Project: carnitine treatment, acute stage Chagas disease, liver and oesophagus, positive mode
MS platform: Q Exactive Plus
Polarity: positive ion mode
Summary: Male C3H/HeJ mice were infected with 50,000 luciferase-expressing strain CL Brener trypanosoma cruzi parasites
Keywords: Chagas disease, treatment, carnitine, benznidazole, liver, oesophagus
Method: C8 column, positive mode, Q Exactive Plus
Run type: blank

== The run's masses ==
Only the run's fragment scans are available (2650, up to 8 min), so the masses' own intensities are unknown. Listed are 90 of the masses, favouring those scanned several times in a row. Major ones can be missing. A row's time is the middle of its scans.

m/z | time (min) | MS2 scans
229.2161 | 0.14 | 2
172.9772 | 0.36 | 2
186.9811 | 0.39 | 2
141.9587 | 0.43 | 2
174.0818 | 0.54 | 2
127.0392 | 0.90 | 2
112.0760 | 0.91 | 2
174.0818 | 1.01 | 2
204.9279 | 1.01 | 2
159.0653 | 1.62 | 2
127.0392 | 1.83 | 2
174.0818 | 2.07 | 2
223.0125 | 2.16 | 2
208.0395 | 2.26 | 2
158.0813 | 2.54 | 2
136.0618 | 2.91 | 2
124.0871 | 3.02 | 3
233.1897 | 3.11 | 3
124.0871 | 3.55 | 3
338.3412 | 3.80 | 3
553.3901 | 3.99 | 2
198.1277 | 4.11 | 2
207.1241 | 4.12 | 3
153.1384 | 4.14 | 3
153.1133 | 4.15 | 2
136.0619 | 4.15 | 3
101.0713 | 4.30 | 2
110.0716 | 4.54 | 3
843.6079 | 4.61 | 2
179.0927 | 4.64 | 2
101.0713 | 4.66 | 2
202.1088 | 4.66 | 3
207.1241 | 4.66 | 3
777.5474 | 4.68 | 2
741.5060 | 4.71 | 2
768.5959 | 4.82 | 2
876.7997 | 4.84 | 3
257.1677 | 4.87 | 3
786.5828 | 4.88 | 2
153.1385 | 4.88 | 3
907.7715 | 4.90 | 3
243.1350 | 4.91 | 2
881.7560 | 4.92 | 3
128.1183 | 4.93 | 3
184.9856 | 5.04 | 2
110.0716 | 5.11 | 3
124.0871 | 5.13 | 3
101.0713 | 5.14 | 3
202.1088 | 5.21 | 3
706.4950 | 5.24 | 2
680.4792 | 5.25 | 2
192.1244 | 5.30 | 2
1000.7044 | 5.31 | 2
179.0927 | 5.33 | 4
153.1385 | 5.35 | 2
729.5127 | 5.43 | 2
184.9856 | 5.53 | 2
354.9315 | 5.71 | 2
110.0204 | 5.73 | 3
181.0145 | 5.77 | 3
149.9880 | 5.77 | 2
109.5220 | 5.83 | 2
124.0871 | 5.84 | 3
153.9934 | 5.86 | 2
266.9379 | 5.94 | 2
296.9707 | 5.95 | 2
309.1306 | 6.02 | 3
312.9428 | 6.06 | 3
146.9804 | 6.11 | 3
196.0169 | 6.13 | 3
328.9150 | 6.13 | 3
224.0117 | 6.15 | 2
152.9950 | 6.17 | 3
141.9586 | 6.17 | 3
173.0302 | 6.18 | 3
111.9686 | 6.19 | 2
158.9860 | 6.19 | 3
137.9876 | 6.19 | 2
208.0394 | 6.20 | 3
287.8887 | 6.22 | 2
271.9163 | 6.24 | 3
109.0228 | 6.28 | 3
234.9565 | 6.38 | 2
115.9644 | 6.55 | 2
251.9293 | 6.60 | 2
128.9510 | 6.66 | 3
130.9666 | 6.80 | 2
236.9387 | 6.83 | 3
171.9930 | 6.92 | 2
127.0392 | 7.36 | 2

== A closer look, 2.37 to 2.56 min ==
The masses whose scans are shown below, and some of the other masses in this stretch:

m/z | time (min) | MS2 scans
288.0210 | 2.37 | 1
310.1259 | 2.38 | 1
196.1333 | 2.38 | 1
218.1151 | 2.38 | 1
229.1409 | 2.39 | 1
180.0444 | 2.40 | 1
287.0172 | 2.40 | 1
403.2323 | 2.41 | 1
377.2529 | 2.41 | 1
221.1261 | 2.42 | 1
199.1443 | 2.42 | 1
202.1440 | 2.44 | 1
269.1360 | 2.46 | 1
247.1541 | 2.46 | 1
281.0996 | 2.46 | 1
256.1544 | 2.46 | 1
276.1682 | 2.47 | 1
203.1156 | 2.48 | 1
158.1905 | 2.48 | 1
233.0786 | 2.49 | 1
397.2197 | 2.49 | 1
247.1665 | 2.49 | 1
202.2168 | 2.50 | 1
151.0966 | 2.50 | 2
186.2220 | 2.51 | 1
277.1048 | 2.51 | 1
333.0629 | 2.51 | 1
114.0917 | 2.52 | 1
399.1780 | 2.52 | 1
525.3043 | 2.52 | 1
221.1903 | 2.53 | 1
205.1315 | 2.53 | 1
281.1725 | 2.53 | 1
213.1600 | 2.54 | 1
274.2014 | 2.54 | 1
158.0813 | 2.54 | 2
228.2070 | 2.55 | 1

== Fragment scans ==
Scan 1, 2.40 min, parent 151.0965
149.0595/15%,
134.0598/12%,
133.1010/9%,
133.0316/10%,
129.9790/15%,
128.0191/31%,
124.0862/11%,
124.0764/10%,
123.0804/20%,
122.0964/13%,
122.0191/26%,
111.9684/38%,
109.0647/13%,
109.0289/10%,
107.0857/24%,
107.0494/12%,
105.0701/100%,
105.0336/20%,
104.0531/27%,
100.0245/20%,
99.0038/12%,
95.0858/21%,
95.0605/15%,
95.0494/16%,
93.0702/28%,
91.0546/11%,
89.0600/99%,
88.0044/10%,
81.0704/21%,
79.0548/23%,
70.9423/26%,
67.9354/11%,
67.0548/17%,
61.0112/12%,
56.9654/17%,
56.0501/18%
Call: Tentative composition C6H15O4+. Some main peaks are unassigned, so the spectrum may be mixed.

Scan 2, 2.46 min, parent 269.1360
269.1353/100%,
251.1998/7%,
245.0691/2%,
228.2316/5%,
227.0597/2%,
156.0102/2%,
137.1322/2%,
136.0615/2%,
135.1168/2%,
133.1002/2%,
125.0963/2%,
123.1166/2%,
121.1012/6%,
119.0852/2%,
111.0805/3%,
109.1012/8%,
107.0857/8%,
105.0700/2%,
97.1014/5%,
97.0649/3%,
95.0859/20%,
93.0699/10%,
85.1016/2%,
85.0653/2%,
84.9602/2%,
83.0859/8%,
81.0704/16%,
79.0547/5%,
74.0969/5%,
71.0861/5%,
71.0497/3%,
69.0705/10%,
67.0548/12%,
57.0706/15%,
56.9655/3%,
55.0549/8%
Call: Tentative composition C12H22NaO5+. This spectrum alone may not be enough to confirm it. (p = 0.74).
Peaks: m/z 269.1353 C12H22NaO5+ precursor; m/z 137.1322 C10H17+; m/z 135.1168 C10H15+; m/z 125.0963 C8H13O+; m/z 123.1166 C9H15+; m/z 121.1012 C9H13+; m/z 119.0852 C9H11+; m/z 111.0805 C7H11O+; m/z 109.1012 C8H13+; m/z 107.0857 C8H11+; m/z 105.0700 C8H9+; m/z 97.1014 C7H13+; m/z 97.0649 C6H9O+; m/z 95.0859 C7H11+; m/z 93.0699 C7H9+; m/z 85.1016 C6H13+; m/z 85.0653 C5H9O+; m/z 83.0859 C6H11+; m/z 81.0704 C6H9+; m/z 79.0547 C6H7+; m/z 71.0861 C5H11+; m/z 71.0497 C4H7O+; m/z 69.0705 C5H9+; m/z 67.0548 C5H7+; m/z 57.0706 C4H9+; m/z 55.0549 C4H7+

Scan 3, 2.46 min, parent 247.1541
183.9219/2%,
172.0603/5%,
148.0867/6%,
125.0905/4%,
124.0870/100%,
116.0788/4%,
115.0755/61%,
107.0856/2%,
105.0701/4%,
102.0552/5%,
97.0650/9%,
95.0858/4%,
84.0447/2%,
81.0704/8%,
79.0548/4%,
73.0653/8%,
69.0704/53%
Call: Ion formula C12H23O5+; adduct and structure open. This ion alone may not settle the call. (p = 0.95).
Peaks: m/z 115.0755 C6H11O2+; m/z 105.0701 C8H9+; m/z 97.0650 C6H9O+; m/z 81.0704 C6H9+; m/z 73.0653 C4H9O+; m/z 69.0704 C5H9+

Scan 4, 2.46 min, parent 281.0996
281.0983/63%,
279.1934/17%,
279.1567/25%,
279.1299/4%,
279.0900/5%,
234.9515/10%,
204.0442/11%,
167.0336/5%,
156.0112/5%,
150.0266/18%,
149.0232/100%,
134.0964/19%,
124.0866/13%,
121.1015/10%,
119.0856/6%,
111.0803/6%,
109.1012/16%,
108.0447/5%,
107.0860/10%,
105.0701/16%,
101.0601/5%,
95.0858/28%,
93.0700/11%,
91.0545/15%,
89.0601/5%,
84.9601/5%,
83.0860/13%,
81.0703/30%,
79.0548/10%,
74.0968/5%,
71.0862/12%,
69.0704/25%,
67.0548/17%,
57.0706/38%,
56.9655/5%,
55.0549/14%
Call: Tentative composition C12H18NaO6+. (p = 0.67).
Peaks: m/z 281.0983 C12H18NaO6+ precursor; m/z 167.0336 C8H7O4+; m/z 149.0232 C8H5O3+; m/z 121.1015 C9H13+; m/z 119.0856 C9H11+; m/z 111.0803 C7H11O+; m/z 109.1012 C8H13+; m/z 107.0860 C8H11+; m/z 105.0701 C8H9+; m/z 101.0601 C5H9O2+; m/z 95.0858 C7H11+; m/z 93.0700 C7H9+; m/z 91.0545 C7H7+; m/z 89.0601 C4H9O2+; m/z 83.0860 C6H11+; m/z 81.0703 C6H9+; m/z 79.0548 C6H7+; m/z 71.0862 C5H11+; m/z 69.0704 C5H9+; m/z 67.0548 C5H7+; m/z 57.0706 C4H9+; m/z 55.0549 C4H7+

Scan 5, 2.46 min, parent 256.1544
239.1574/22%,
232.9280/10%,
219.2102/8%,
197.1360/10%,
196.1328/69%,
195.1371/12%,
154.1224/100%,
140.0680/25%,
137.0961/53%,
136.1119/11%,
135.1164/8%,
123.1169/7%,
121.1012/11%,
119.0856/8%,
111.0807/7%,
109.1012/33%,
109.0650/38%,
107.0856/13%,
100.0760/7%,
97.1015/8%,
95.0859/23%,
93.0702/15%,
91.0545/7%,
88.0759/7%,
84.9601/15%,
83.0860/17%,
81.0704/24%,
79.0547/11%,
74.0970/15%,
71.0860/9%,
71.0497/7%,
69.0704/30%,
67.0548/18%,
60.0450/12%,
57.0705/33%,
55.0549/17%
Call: Ion formula C13H22NO4+; adduct and structure open. (p = 0.99).
Peaks: m/z 196.1328 C11H18NO2+ loss of C2H4O2; m/z 195.1371 C12H19O2+ loss of CH3NO2; m/z 154.1224 C9H16NO+; m/z 137.0961 C9H13O+; m/z 136.1119 C9H14N+; m/z 135.1164 C10H15+; m/z 123.1169 C9H15+; m/z 121.1012 C9H13+; m/z 119.0856 C9H11+; m/z 111.0807 C7H11O+; m/z 109.1012 C8H13+; m/z 109.0650 C7H9O+; m/z 107.0856 C8H11+; m/z 100.0760 C5H10NO+; m/z 97.1015 C7H13+; m/z 95.0859 C7H11+; m/z 93.0702 C7H9+; m/z 91.0545 C7H7+; m/z 88.0759 C4H10NO+; m/z 83.0860 C6H11+; m/z 81.0704 C6H9+; m/z 79.0547 C6H7+; m/z 74.0970 C4H12N+; m/z 71.0860 C5H11+; m/z 71.0497 C4H7O+; m/z 69.0704 C5H9+; m/z 67.0548 C5H7+; m/z 60.0450 C2H6NO+; m/z 57.0705 C4H9+; m/z 55.0549 C4H7+

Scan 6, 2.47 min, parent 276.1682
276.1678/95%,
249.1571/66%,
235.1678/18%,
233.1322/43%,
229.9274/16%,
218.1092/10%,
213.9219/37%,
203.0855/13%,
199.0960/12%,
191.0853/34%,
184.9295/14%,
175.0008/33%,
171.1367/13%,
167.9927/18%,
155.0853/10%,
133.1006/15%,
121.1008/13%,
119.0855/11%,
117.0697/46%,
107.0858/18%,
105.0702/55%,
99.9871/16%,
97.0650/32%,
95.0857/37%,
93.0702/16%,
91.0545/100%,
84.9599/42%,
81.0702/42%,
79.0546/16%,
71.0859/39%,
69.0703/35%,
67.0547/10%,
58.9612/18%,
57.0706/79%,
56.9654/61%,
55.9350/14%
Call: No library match. No confident formula. Neutral losses: HCN to 249.1571. By mass alone: 133.1006 C10H13+, 121.1008 C9H13+, 119.0855 C9H11+, 107.0858 C8H11+, 105.0702 C8H9+, 97.0650 C6H9O+, 95.0857 C7H11+, 93.0702 C7H9+, 91.0545 C7H7+, 81.0702 C6H9+, 79.0546 C6H7+, 71.0859 C5H11+, 69.0703 C5H9+, 67.0547 C5H7+, 57.0706 C4H9+. Often a marker: 91.0545 (benzyl or tropylium); isomers are possible.

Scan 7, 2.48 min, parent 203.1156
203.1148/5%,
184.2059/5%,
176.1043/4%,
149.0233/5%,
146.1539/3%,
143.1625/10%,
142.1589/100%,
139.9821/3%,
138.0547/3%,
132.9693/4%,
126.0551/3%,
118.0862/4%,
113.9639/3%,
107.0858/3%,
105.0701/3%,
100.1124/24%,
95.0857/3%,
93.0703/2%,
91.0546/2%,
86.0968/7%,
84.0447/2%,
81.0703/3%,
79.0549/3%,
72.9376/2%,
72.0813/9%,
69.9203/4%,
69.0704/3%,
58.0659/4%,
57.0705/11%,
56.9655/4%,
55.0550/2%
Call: Tentative composition C10H16N2NaO+. This spectrum alone may not be enough to confirm it. Some main peaks are unassigned, so the spectrum may be mixed.

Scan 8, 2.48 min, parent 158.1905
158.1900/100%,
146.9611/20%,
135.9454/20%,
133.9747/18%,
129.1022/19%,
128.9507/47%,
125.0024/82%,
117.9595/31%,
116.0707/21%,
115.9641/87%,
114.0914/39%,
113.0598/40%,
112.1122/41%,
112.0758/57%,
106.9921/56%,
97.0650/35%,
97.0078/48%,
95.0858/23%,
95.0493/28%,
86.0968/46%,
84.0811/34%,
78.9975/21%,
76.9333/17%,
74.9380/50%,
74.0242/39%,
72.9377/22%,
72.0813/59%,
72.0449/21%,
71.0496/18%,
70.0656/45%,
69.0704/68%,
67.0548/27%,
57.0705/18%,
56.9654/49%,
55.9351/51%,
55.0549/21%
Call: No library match. No confident formula. By mass alone: 86.0968 C5H12N+, 72.0813 C4H10N+, 57.0705 C4H9+. Often a marker: 86.0968 (leucine or isoleucine immonium); isomers are possible.

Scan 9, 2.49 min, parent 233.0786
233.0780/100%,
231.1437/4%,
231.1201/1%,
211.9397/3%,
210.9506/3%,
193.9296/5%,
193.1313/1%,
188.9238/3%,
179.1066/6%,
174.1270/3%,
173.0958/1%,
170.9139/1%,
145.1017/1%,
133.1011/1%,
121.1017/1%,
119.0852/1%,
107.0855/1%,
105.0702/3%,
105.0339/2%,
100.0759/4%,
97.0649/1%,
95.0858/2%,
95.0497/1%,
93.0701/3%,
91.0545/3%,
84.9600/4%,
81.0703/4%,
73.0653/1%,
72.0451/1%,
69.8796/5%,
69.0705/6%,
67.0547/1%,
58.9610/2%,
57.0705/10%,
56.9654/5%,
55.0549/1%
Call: Tentative composition C11H14NaO4+.

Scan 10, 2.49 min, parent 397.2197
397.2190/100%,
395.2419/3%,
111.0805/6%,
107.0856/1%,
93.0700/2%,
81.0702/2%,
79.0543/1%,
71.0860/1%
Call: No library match. No confident formula. By mass alone: 111.0805 C7H11O+, 107.0856 C8H11+, 93.0700 C7H9+, 81.0702 C6H9+, 79.0543 C6H7+, 71.0860 C5H11+.

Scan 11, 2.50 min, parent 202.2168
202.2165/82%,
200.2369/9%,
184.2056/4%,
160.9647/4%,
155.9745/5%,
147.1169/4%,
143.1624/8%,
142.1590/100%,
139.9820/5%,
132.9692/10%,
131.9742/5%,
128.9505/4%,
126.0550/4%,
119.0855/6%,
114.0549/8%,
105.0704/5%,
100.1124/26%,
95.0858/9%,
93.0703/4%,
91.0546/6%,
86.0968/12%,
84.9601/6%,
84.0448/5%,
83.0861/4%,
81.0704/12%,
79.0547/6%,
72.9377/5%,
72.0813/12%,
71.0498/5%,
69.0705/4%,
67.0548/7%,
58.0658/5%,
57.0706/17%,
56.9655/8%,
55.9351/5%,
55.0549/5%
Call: Likely formula C12H27NO ([M+H]+, ion C12H28NO+). (p = 0.79).
Peaks: m/z 202.2165 C12H28NO+ precursor; m/z 184.2056 C12H26N+ loss of H2O; m/z 142.1590 C9H20N+ loss of C3H8O; m/z 100.1124 C6H14N+; m/z 95.0858 C7H11+; m/z 86.0968 C5H12N+; m/z 83.0861 C6H11+; m/z 81.0704 C6H9+; m/z 72.0813 C4H10N+; m/z 71.0498 C4H7O+; m/z 69.0705 C5H9+; m/z 67.0548 C5H7+; m/z 58.0658 C3H8N+; m/z 57.0706 C4H9+; m/z 55.0549 C4H7+

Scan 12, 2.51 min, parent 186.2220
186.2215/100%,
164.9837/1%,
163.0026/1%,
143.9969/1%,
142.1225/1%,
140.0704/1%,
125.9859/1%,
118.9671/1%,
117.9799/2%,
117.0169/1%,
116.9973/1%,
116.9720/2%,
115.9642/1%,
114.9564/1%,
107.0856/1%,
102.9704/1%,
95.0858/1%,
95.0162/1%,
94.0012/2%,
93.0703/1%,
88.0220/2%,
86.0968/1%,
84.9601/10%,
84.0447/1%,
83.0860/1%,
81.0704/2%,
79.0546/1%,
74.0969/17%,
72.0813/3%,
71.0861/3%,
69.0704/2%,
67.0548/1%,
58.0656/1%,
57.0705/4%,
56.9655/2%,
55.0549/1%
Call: Tentative composition C12H28N+. (p = 0.58).
Peaks: m/z 186.2215 C12H28N+ precursor; m/z 86.0968 C5H12N+; m/z 83.0860 C6H11+; m/z 74.0969 C4H12N+; m/z 72.0813 C4H10N+; m/z 71.0861 C5H11+; m/z 69.0704 C5H9+; m/z 58.0656 C3H8N+; m/z 57.0705 C4H9+; m/z 55.0549 C4H7+

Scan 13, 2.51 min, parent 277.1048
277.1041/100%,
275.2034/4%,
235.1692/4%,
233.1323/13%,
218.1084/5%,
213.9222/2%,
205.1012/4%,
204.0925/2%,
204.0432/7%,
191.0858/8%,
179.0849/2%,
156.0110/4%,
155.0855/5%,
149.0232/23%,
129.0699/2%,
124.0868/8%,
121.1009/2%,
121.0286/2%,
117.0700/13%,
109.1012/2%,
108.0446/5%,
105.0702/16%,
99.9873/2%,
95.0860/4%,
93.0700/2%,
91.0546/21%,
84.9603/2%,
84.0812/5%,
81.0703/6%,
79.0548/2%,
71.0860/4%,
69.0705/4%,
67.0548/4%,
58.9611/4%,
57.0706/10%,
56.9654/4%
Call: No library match. No confident formula. By mass alone: 124.0868 C6H10N3+, 121.1009 C9H13+, 117.0700 C9H9+, 109.1012 C8H13+, 108.0446 C6H6NO+, 105.0702 C8H9+, 95.0860 C7H11+, 93.0700 C7H9+, 91.0546 C7H7+, 84.0812 C5H10N+, 81.0703 C6H9+, 79.0548 C6H7+, 71.0860 C5H11+, 69.0705 C5H9+, 67.0548 C5H7+, 57.0706 C4H9+. Often a marker: 91.0546 (benzyl or tropylium), 84.0812 (lysine or pipecolate immonium); isomers are possible.

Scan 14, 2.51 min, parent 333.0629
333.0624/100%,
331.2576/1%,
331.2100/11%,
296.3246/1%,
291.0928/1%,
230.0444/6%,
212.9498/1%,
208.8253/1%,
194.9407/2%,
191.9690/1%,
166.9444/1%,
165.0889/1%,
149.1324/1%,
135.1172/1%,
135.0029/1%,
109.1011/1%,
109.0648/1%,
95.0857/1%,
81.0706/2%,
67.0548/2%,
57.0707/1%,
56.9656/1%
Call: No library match. No confident formula. By mass alone: 149.1324 C11H17+, 135.1172 C10H15+, 109.1011 C8H13+, 95.0857 C7H11+, 81.0706 C6H9+, 67.0548 C5H7+, 57.0707 C4H9+.

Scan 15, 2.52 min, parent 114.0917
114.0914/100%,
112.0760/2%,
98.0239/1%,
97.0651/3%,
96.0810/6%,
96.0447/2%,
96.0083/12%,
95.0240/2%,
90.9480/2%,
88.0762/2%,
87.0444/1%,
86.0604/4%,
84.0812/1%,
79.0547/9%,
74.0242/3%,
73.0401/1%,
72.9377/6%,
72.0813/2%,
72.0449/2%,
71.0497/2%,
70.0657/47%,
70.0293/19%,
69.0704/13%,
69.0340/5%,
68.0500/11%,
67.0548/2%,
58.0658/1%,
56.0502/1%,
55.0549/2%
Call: Likely formula C6H11NO ([M+H]+, ion C6H12NO+). (p = 0.78).
Peaks: m/z 114.0914 C6H12NO+ precursor; m/z 97.0651 C6H9O+ loss of NH3; m/z 96.0810 C6H10N+ loss of H2O; m/z 86.0604 C4H8NO+ loss of C2H4; m/z 79.0547 C6H7+ loss of H2O + NH3; m/z 72.0813 C4H10N+ loss of C2H2O; m/z 70.0657 C4H8N+ loss of C2H4O; m/z 70.0293 C3H4NO+ loss of C3H8; m/z 69.0704 C5H9+ loss of CH3NO; m/z 69.0340 C4H5O+ loss of C2H7N; m/z 68.0500 C4H6N+ loss of C2H6O

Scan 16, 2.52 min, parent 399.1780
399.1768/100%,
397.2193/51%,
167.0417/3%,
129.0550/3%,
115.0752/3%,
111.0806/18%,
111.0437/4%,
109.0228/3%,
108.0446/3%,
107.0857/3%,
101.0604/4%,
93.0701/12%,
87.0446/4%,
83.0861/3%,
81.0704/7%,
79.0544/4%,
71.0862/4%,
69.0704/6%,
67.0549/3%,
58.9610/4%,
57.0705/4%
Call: Tentative composition C21H28NaO6+. This ion alone may not settle the call.

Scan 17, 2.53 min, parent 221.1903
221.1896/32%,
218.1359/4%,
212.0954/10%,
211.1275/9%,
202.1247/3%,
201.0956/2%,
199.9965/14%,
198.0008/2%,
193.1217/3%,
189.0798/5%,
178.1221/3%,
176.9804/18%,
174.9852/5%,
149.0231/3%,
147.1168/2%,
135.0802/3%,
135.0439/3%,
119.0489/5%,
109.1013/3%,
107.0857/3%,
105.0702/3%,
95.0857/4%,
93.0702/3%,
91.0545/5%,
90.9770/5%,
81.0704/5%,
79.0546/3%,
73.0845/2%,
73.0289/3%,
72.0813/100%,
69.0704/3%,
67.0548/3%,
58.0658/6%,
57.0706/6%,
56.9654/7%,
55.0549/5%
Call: Tentative composition C15H25O+. This spectrum alone may not be enough to confirm it. Some main peaks are unassigned, so the spectrum may be mixed.

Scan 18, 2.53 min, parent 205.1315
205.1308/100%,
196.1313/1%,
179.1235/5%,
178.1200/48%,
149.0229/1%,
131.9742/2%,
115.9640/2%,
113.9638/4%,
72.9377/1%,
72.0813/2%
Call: Ion formula C10H18N2NaO+; adduct and structure open. (p = 0.94).
Peaks: m/z 205.1308 C10H18N2NaO+ precursor; m/z 178.1200 C9H17NNaO+ loss of HCN; m/z 72.0813 C4H10N+

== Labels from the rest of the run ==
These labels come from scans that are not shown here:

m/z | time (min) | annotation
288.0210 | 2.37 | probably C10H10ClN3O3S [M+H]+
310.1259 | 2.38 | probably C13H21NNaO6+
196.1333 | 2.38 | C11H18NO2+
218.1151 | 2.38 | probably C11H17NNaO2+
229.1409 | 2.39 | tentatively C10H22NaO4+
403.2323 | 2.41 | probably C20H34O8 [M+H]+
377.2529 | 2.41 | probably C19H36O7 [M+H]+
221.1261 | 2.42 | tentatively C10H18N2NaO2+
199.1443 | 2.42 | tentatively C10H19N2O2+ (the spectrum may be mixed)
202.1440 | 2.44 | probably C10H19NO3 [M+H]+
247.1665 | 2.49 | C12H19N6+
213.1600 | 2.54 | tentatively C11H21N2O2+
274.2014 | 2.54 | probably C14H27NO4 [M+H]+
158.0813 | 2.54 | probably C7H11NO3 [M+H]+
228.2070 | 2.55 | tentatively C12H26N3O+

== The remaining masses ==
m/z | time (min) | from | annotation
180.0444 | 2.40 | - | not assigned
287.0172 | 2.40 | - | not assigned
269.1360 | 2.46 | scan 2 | tentatively C12H22NaO5+
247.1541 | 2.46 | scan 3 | probably C12H23O5+
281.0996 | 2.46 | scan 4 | tentatively C12H18NaO6+
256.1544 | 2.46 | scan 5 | C13H22NO4+
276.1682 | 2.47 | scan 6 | not assigned
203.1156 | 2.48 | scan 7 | tentatively C10H16N2NaO+ (the spectrum may be mixed)
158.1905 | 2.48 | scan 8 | not assigned
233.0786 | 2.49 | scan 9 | tentatively C11H14NaO4+
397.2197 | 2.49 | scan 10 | not assigned
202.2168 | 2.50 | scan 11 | probably C12H27NO [M+H]+
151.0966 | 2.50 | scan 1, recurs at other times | tentatively C6H15O4+ (the spectrum may be mixed) (perhaps background, or a peak's tail)
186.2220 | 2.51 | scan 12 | tentatively C12H28N+
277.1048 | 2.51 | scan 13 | not assigned
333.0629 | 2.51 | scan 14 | not assigned
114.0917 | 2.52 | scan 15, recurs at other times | probably C6H11NO [M+H]+ (perhaps background, or a peak's tail)
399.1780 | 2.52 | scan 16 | tentatively C21H28NaO6+
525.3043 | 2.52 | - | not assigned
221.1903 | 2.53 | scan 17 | tentatively C15H25O+ (the spectrum may be mixed)
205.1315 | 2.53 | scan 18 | C10H18N2NaO+
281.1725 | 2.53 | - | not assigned